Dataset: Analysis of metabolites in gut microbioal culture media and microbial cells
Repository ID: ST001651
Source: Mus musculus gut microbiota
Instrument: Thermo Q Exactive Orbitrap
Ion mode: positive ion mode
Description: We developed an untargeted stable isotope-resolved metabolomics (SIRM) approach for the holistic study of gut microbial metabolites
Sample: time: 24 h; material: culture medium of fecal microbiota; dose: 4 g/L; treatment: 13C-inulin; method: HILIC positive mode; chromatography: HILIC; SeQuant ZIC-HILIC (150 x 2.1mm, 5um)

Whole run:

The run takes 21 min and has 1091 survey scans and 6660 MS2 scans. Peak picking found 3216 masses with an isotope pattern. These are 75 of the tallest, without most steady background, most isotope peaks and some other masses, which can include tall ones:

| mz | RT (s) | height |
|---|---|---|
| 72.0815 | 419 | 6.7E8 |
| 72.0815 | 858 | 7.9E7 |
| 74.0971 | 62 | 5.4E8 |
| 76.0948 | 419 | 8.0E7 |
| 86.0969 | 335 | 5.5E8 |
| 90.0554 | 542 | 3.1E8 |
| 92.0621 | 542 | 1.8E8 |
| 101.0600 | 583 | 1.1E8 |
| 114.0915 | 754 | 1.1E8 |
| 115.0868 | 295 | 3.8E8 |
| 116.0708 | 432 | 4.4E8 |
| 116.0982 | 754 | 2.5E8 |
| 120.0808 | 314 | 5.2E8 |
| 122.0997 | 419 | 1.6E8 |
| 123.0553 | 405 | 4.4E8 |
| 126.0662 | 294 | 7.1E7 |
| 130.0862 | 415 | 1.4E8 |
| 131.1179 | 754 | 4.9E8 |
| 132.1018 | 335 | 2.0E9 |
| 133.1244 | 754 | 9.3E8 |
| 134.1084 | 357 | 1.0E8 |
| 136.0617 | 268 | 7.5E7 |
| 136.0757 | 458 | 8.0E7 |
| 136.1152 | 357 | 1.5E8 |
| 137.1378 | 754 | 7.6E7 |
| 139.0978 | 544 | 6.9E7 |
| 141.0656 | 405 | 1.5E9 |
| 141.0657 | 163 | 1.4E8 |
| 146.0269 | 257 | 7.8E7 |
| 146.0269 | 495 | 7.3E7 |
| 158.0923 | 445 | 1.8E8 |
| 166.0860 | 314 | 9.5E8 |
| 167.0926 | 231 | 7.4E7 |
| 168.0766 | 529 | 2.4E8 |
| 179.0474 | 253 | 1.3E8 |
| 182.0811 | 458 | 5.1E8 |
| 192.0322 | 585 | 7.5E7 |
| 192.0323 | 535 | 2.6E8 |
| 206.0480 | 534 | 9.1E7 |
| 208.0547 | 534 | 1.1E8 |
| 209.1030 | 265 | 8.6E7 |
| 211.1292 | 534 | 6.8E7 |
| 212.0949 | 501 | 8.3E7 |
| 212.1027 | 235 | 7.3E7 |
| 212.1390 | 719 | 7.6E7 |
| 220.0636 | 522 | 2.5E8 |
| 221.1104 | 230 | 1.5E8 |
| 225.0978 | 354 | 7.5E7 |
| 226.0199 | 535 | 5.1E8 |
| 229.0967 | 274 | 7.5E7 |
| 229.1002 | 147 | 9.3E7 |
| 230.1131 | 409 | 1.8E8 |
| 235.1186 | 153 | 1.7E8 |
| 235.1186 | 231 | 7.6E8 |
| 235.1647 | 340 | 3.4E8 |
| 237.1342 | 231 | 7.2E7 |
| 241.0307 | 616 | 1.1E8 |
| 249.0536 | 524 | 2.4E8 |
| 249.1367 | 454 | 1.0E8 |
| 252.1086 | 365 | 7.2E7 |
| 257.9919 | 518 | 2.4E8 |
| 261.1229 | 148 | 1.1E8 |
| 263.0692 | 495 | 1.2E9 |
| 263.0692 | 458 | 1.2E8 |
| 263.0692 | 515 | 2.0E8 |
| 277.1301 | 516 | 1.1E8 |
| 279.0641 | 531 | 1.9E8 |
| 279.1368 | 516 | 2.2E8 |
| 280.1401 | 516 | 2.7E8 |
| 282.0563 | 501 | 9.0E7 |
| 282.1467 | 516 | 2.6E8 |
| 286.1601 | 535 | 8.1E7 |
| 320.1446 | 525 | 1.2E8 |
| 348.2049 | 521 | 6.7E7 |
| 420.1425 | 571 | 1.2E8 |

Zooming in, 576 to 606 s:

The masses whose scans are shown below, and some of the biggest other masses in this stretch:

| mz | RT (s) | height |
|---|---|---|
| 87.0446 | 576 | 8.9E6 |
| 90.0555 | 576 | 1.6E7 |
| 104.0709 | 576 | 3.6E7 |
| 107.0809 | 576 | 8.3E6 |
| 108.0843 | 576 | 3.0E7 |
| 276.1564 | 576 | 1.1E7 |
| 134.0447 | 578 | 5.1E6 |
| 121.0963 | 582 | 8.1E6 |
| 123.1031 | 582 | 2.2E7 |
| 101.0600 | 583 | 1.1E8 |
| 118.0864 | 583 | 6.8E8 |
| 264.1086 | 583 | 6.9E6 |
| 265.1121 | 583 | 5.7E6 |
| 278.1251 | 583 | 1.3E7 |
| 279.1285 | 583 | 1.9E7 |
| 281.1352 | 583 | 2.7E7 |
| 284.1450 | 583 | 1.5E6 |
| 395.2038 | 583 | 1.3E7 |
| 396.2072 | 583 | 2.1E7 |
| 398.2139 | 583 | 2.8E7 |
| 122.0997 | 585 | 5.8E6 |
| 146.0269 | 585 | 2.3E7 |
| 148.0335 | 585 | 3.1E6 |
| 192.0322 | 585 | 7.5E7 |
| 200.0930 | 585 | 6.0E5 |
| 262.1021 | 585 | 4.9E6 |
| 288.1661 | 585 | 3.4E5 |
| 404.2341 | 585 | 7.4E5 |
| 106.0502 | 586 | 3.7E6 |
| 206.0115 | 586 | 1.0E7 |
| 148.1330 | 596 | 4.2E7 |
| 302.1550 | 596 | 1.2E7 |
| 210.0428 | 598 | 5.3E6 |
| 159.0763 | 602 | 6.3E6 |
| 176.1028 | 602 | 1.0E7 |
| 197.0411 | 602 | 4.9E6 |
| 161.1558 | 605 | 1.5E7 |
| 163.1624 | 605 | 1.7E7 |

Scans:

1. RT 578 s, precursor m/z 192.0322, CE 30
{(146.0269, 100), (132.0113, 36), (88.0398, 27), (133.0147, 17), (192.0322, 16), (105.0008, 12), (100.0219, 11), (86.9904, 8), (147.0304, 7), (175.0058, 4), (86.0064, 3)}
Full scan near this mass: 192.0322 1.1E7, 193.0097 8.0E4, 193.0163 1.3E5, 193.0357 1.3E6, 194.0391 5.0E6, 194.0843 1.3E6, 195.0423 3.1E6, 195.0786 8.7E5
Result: Level 3: related to the [M+H]+ ion of a known compound, CC(NC(CCS)C(=O)O)C(=O)O, with -CH4 (-16.0313 Da). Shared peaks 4, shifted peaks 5. So [M+H]+ of C6H9NO4S. Treat the relationship as a lead only.
Peak formulas, by exact mass:
- 86.0064 C3H4NS+ (loss of C3H6O4)
- 86.9904 C3H3OS+ (loss of C3H7NO3)
- 88.0398 C3H6NO2+ (loss of C3H4O2S)
- 105.0008 C3H5O2S+ (loss of C3H5NO2)
- 132.0113 C4H6NO2S+ (loss of C2H4O2)
- 146.0269 C5H8NO2S+ (loss of CH2O2)
- 192.0322 precursor

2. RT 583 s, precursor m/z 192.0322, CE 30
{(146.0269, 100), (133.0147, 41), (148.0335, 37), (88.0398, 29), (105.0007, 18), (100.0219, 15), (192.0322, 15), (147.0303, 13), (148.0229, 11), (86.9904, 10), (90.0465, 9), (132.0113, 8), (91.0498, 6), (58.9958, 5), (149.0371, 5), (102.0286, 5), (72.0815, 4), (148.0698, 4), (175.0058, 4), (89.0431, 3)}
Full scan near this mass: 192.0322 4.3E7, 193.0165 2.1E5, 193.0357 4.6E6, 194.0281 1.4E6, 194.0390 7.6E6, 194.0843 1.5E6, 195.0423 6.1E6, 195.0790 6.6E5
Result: Likely formula C6H9NO4S ([M+H]+, ion C6H10NO4S+). Likely class: Carboxylic acids and derivatives.
Ranked candidates for C6H9NO4S [M+H]+:
- 2-methyl-1,3-thiazolidine-2,4-dicarboxylic acid, CC1(C(=O)O)NC(C(=O)O)CS1 (0.50)
- 2-(carboxymethyl)-1,3-thiazolidine-4-carboxylic acid, O=C(O)CC1NC(C(=O)O)CS1 (0.08)
- 2-methyl-1,3-thiazolidine-2,5-dicarboxylic acid, CC1(C(=O)O)NCC(C(=O)O)S1 (0.05)
- thiomorpholine-3,5-dicarboxylic acid, O=C(O)C1CSCC(C(=O)O)N1 (0.04)
- not listed (0.33)
Peak formulas, by exact mass:
- 58.9958 C2H3S+ (loss of C4H7NO4)
- 86.9904 C3H3OS+ (loss of C3H7NO3)
- 88.0398 C3H6NO2+ (loss of C3H4O2S)
- 100.0219 C4H6NS+ (loss of C2H4O4)
- 105.0007 C3H5O2S+ (loss of C3H5NO2)
- 132.0113 C4H6NO2S+ (loss of C2H4O2)
- 146.0269 C5H8NO2S+ (loss of CH2O2)
- 192.0322 precursor

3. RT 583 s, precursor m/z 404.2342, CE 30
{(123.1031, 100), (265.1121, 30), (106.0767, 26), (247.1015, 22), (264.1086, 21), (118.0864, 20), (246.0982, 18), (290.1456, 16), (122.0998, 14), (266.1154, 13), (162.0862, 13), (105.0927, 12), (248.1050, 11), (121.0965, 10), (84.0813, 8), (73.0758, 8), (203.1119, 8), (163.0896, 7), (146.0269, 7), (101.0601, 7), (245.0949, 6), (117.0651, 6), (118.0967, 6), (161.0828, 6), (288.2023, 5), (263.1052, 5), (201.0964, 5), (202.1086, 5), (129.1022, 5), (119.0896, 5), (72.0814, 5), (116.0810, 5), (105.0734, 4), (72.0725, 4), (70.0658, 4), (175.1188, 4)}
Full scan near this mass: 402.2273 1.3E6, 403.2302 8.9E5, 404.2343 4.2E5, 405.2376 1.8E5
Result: Ion formula probably C16H31N6O6+. What was isolated is the M+1 isotope of that ion.

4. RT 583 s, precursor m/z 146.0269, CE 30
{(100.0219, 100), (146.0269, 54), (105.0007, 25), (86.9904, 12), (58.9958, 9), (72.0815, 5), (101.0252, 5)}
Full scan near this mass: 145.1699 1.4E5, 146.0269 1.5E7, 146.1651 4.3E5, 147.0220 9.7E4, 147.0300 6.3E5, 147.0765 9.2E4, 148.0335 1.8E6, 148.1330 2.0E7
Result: Elutes with scan 1, whose fragments include this mass, so it may be a piece formed before the scan. Without that clue: Composition C5H8NO2S+; not identified further. Likely class: Carboxylic acids and derivatives. May be an in-source fragment.
Peak formulas, by exact mass:
- 58.9958 C2H3S+ (loss of C3H5NO2)
- 86.9904 C3H3OS+ (loss of C2H5NO)
- 100.0219 C4H6NS+ (loss of CH2O2)
- 105.0007 C3H5O2S+ (loss of C2H3N)
- 146.0269 precursor

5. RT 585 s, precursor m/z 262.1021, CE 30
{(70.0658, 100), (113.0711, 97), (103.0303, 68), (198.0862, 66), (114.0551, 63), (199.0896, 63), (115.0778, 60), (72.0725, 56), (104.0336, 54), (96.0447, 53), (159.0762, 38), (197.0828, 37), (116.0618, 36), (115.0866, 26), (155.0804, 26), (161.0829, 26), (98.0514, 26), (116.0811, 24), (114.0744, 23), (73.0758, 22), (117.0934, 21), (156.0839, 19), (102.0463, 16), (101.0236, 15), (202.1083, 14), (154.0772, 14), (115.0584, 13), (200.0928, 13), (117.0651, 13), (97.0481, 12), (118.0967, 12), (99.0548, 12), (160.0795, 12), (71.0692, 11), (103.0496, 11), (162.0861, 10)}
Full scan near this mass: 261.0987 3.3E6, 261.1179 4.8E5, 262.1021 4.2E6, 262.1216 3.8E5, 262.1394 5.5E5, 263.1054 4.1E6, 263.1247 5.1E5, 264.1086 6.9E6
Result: Mass differences fit CH2O2 + H2O to 198.0862. Fragments with one fitting formula: 159.0762 C6H11N2O3+, 115.0866 C5H11N2O+, 114.0551 C5H8NO2+, 113.0711 C5H9N2O+, 101.0236 C4H5O3+, 96.0447 C5H6NO+, 70.0658 C4H8N+.

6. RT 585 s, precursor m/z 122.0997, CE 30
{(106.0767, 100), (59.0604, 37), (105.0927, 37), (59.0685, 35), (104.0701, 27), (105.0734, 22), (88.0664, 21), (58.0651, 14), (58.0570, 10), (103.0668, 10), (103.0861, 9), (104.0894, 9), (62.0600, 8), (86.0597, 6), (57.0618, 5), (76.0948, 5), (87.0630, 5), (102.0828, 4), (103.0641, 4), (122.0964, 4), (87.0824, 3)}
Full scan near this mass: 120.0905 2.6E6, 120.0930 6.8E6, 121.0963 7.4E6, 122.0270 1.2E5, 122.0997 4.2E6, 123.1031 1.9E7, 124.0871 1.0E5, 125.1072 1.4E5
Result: Mass differences fit NH3 to 105.0734.

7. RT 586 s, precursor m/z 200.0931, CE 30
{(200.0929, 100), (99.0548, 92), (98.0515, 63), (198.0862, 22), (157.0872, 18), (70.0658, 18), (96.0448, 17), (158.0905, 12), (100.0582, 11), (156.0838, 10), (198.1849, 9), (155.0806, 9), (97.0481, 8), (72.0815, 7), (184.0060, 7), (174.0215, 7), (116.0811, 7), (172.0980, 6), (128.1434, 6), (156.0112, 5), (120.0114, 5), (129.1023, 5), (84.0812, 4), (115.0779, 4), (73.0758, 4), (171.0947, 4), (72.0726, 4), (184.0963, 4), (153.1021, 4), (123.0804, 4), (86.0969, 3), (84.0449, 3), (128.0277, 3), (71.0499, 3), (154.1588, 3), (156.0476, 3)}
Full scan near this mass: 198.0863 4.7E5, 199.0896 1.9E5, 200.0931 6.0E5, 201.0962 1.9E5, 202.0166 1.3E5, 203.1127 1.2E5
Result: Mass differences fit HNCO to 157.0872. Fragments with one fitting formula: 96.0448 C5H6NO+, 72.0815 C4H10N+, 70.0658 C4H8N+.

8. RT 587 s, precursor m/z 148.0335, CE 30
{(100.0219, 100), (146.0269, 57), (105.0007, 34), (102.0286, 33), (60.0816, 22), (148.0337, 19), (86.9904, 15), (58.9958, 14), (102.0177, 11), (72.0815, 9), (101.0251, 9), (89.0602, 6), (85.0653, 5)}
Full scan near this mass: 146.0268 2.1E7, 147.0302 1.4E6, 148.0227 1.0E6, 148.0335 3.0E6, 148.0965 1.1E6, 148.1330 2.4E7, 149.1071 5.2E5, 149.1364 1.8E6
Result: Likely formula C5H7NO2S ([M+H]+, ion C5H8NO2S+). Likely class: Carboxylic acids and derivatives. What was isolated is the M+2 isotope of that ion. The spectrum may be mixed.

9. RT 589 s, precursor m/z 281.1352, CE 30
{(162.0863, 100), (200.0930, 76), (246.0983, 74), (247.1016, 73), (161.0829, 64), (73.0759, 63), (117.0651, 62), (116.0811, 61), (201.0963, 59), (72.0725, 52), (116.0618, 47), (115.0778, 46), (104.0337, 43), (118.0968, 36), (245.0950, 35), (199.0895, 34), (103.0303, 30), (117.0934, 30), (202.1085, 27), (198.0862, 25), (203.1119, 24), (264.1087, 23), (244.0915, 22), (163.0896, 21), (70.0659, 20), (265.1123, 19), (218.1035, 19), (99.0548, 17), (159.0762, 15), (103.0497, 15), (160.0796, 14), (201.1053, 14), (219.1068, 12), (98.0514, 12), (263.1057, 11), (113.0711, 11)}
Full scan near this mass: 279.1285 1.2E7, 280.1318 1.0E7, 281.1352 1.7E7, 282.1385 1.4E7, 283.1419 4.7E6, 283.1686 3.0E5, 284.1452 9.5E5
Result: Mass differences fit NH3 to 264.1087, H2O + NH3 to 246.0983. Fragments with one fitting formula: 159.0762 C6H11N2O3+, 113.0711 C5H9N2O+, 99.0548 C4H7N2O+, 73.0759 C3H9N2+, 70.0659 C4H8N+.

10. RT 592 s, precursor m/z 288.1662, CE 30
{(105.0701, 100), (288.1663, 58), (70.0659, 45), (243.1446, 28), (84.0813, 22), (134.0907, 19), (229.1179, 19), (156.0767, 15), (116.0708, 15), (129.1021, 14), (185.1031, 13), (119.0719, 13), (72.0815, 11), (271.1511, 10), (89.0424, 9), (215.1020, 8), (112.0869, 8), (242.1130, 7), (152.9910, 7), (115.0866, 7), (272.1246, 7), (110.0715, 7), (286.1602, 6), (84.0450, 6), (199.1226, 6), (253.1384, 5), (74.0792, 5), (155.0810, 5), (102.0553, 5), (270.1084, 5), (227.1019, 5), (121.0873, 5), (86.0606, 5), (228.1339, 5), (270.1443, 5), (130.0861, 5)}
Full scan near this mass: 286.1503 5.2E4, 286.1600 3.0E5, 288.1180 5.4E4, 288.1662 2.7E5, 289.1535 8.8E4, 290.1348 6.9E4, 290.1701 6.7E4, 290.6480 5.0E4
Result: Mass differences fit CH3NO to 243.1446. Fragments with one fitting formula: 156.0767 C6H10N3O2+, 129.1021 C6H13N2O+, 115.0866 C5H11N2O+, 112.0869 C5H10N3+, 110.0715 C5H8N3+, 84.0813 C5H10N+, 84.0450 C4H6NO+, 70.0659 C4H8N+. Candidate ion formulas, none certain: C11H22N5O4+, score 0.36.

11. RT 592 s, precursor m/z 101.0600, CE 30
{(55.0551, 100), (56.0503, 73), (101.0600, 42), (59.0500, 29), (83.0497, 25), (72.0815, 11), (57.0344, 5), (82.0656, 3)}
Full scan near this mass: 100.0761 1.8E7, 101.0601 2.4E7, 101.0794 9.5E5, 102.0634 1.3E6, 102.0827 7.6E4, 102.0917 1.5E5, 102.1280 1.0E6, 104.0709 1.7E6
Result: Likely formula C5H8O2 ([M+H]+, ion C5H9O2+).
Ranked candidates for C5H8O2 [M+H]+:
- 5-valerolactone, O=C1CCCCO1 (0.36)
- 4-pentenoic acid, C=CCCC(=O)O (0.05)
- Gamma-Valerolactone, CC1CCC(=O)O1 (0.05)
- Glutaraldehyde, O=CCCCC=O (0.03)
- not listed (0.51)
Peak formulas, by exact mass:
- 55.0551 C4H7+ (loss of CH2O2)
- 57.0344 C3H5O+ (loss of C2H4O)
- 59.0500 C3H7O+ (loss of C2H2O)
- 83.0497 C5H7O+ (loss of H2O)
- 101.0600 precursor

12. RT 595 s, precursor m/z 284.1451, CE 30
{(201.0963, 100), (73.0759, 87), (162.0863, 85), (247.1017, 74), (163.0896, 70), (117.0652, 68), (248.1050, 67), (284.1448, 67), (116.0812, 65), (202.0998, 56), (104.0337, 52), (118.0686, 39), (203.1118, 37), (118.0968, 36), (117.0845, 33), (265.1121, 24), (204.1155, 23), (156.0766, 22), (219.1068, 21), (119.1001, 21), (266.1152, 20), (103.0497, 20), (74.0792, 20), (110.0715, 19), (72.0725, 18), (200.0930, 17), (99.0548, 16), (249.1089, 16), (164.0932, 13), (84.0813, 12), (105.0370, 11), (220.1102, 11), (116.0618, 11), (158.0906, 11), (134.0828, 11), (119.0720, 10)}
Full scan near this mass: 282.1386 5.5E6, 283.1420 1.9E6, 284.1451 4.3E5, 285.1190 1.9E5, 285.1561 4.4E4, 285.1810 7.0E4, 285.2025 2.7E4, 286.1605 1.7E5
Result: Fragments with one fitting formula: 84.0813 C5H10N+, 73.0759 C3H9N2+.

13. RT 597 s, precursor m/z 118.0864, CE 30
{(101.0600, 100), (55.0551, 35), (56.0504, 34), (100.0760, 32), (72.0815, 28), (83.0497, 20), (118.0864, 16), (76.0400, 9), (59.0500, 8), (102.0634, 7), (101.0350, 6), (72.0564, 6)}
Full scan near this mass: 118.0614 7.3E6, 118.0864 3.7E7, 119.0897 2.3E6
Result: Level 3: C5H11NO2 | [M+H]+ | 5-aminopentanoate or isomer | NCCCCC(=O)O The isomer 3-Amino-2,2-dimethylpropanoic acid (CC(C)(CN)C(=O)O) fits about as well. Class: Carboxylic acids and derivatives.
Peak formulas, by exact mass:
- 55.0551 C4H7+ (loss of CH5NO2)
- 56.0504 C3H6N+ (loss of C2H6O2)
- 59.0500 C3H7O+ (loss of C2H5NO)
- 72.0815 C4H10N+ (loss of CH2O2)
- 83.0497 C5H7O+ (loss of H2O + NH3)
- 100.0760 C5H10NO+ (loss of H2O)
- 101.0600 C5H9O2+ (loss of NH3)
- 118.0864 precursor

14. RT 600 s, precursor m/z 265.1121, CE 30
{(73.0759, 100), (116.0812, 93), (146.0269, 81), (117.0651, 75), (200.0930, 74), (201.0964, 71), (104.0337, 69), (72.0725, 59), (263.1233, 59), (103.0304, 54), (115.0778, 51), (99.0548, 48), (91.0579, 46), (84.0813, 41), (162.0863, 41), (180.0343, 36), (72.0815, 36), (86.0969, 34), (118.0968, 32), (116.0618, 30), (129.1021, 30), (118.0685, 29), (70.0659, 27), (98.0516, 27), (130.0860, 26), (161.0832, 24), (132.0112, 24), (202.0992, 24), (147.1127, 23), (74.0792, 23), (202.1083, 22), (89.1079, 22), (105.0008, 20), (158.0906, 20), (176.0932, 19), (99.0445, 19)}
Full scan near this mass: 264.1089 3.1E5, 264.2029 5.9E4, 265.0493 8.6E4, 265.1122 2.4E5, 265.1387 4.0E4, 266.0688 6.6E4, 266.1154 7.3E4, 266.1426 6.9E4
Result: Mass differences fit CH2O2 + H2O to 201.0964. Fragments with one fitting formula: 99.0548 C4H7N2O+, 99.0445 C5H7O2+, 86.0969 C5H12N+, 84.0813 C5H10N+, 73.0759 C3H9N2+, 72.0815 C4H10N+, 70.0659 C4H8N+.

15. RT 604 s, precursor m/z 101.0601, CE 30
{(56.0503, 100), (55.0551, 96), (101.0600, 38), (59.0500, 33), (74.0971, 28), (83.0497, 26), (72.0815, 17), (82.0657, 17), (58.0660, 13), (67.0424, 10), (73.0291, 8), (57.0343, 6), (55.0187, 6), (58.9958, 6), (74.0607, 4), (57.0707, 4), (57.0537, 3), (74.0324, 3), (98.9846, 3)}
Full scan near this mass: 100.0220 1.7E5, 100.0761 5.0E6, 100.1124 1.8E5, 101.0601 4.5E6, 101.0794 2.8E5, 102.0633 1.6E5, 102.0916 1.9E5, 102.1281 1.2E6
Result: Comes out with scan 13, and the two masses fit one molecule, C5H11NO2, as [M+H]+ there and [M+H-NH3]+ here. The ion is then C5H9O2+.

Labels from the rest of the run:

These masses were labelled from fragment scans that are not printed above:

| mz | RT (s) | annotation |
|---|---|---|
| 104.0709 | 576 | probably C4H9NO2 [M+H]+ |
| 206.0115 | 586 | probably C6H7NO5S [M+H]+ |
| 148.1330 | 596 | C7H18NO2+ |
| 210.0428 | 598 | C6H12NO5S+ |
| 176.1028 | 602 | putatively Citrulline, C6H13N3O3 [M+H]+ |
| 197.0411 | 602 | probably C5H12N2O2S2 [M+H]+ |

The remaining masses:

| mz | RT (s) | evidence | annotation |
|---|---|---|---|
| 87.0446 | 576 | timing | probably [M+H-NH3]+ of the molecule that gives 104.0709 (C4H9NO2) |
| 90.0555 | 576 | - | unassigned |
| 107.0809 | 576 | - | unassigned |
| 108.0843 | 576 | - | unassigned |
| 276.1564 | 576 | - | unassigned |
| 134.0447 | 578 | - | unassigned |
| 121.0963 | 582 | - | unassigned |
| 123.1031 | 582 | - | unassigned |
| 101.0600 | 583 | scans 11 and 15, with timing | probably [M+H-NH3]+ of the molecule that gives 118.0864 (tentatively 5-aminopentanoate or an isomer) |
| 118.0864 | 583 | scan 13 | tentatively 5-aminopentanoate or an isomer, C5H11NO2 [M+H]+ |
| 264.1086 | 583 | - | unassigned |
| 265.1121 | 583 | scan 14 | unassigned |
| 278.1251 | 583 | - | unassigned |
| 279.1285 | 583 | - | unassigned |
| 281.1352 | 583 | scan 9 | unassigned |
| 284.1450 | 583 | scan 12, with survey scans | probably an isotope peak of 283.1418 |
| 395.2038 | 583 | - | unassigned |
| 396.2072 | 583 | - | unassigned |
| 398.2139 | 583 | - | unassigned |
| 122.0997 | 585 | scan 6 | unassigned |
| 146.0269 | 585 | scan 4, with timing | C5H8NO2S+, probably an in-source fragment of the molecule that gives 192.0322 (C6H9NO4S) |
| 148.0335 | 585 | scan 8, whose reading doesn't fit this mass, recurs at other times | unassigned (perhaps background, or a peak's tail) |
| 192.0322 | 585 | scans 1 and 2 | probably C6H9NO4S [M+H]+ |
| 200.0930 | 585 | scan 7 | unassigned |
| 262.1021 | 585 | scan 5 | unassigned |
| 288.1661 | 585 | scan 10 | unassigned |
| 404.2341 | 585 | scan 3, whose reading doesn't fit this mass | unassigned |
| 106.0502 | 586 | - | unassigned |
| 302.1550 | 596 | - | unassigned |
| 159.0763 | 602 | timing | probably [M+H-NH3]+ of the molecule that gives 176.1028 (putatively Citrulline) |
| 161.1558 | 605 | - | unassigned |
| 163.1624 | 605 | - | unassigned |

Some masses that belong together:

- At 576 s, 2 masses probably come from one molecule, C4H9NO2: 104.0709 [M+H]+ and 87.0446 [M+H-NH3]+.
- At 583 s, 2 masses probably come from one molecule, tentatively 5-aminopentanoate or an isomer (C5H11NO2): 118.0864 [M+H]+ and 101.0600 [M+H-NH3]+.
- At 585 s, 2 masses probably come from one molecule, C6H9NO4S: 192.0322 [M+H]+ and 146.0269 fragment.
- At 602 s, 2 masses probably come from one molecule, putatively Citrulline (C6H13N3O3): 176.1028 [M+H]+ and 159.0763 [M+H-NH3]+.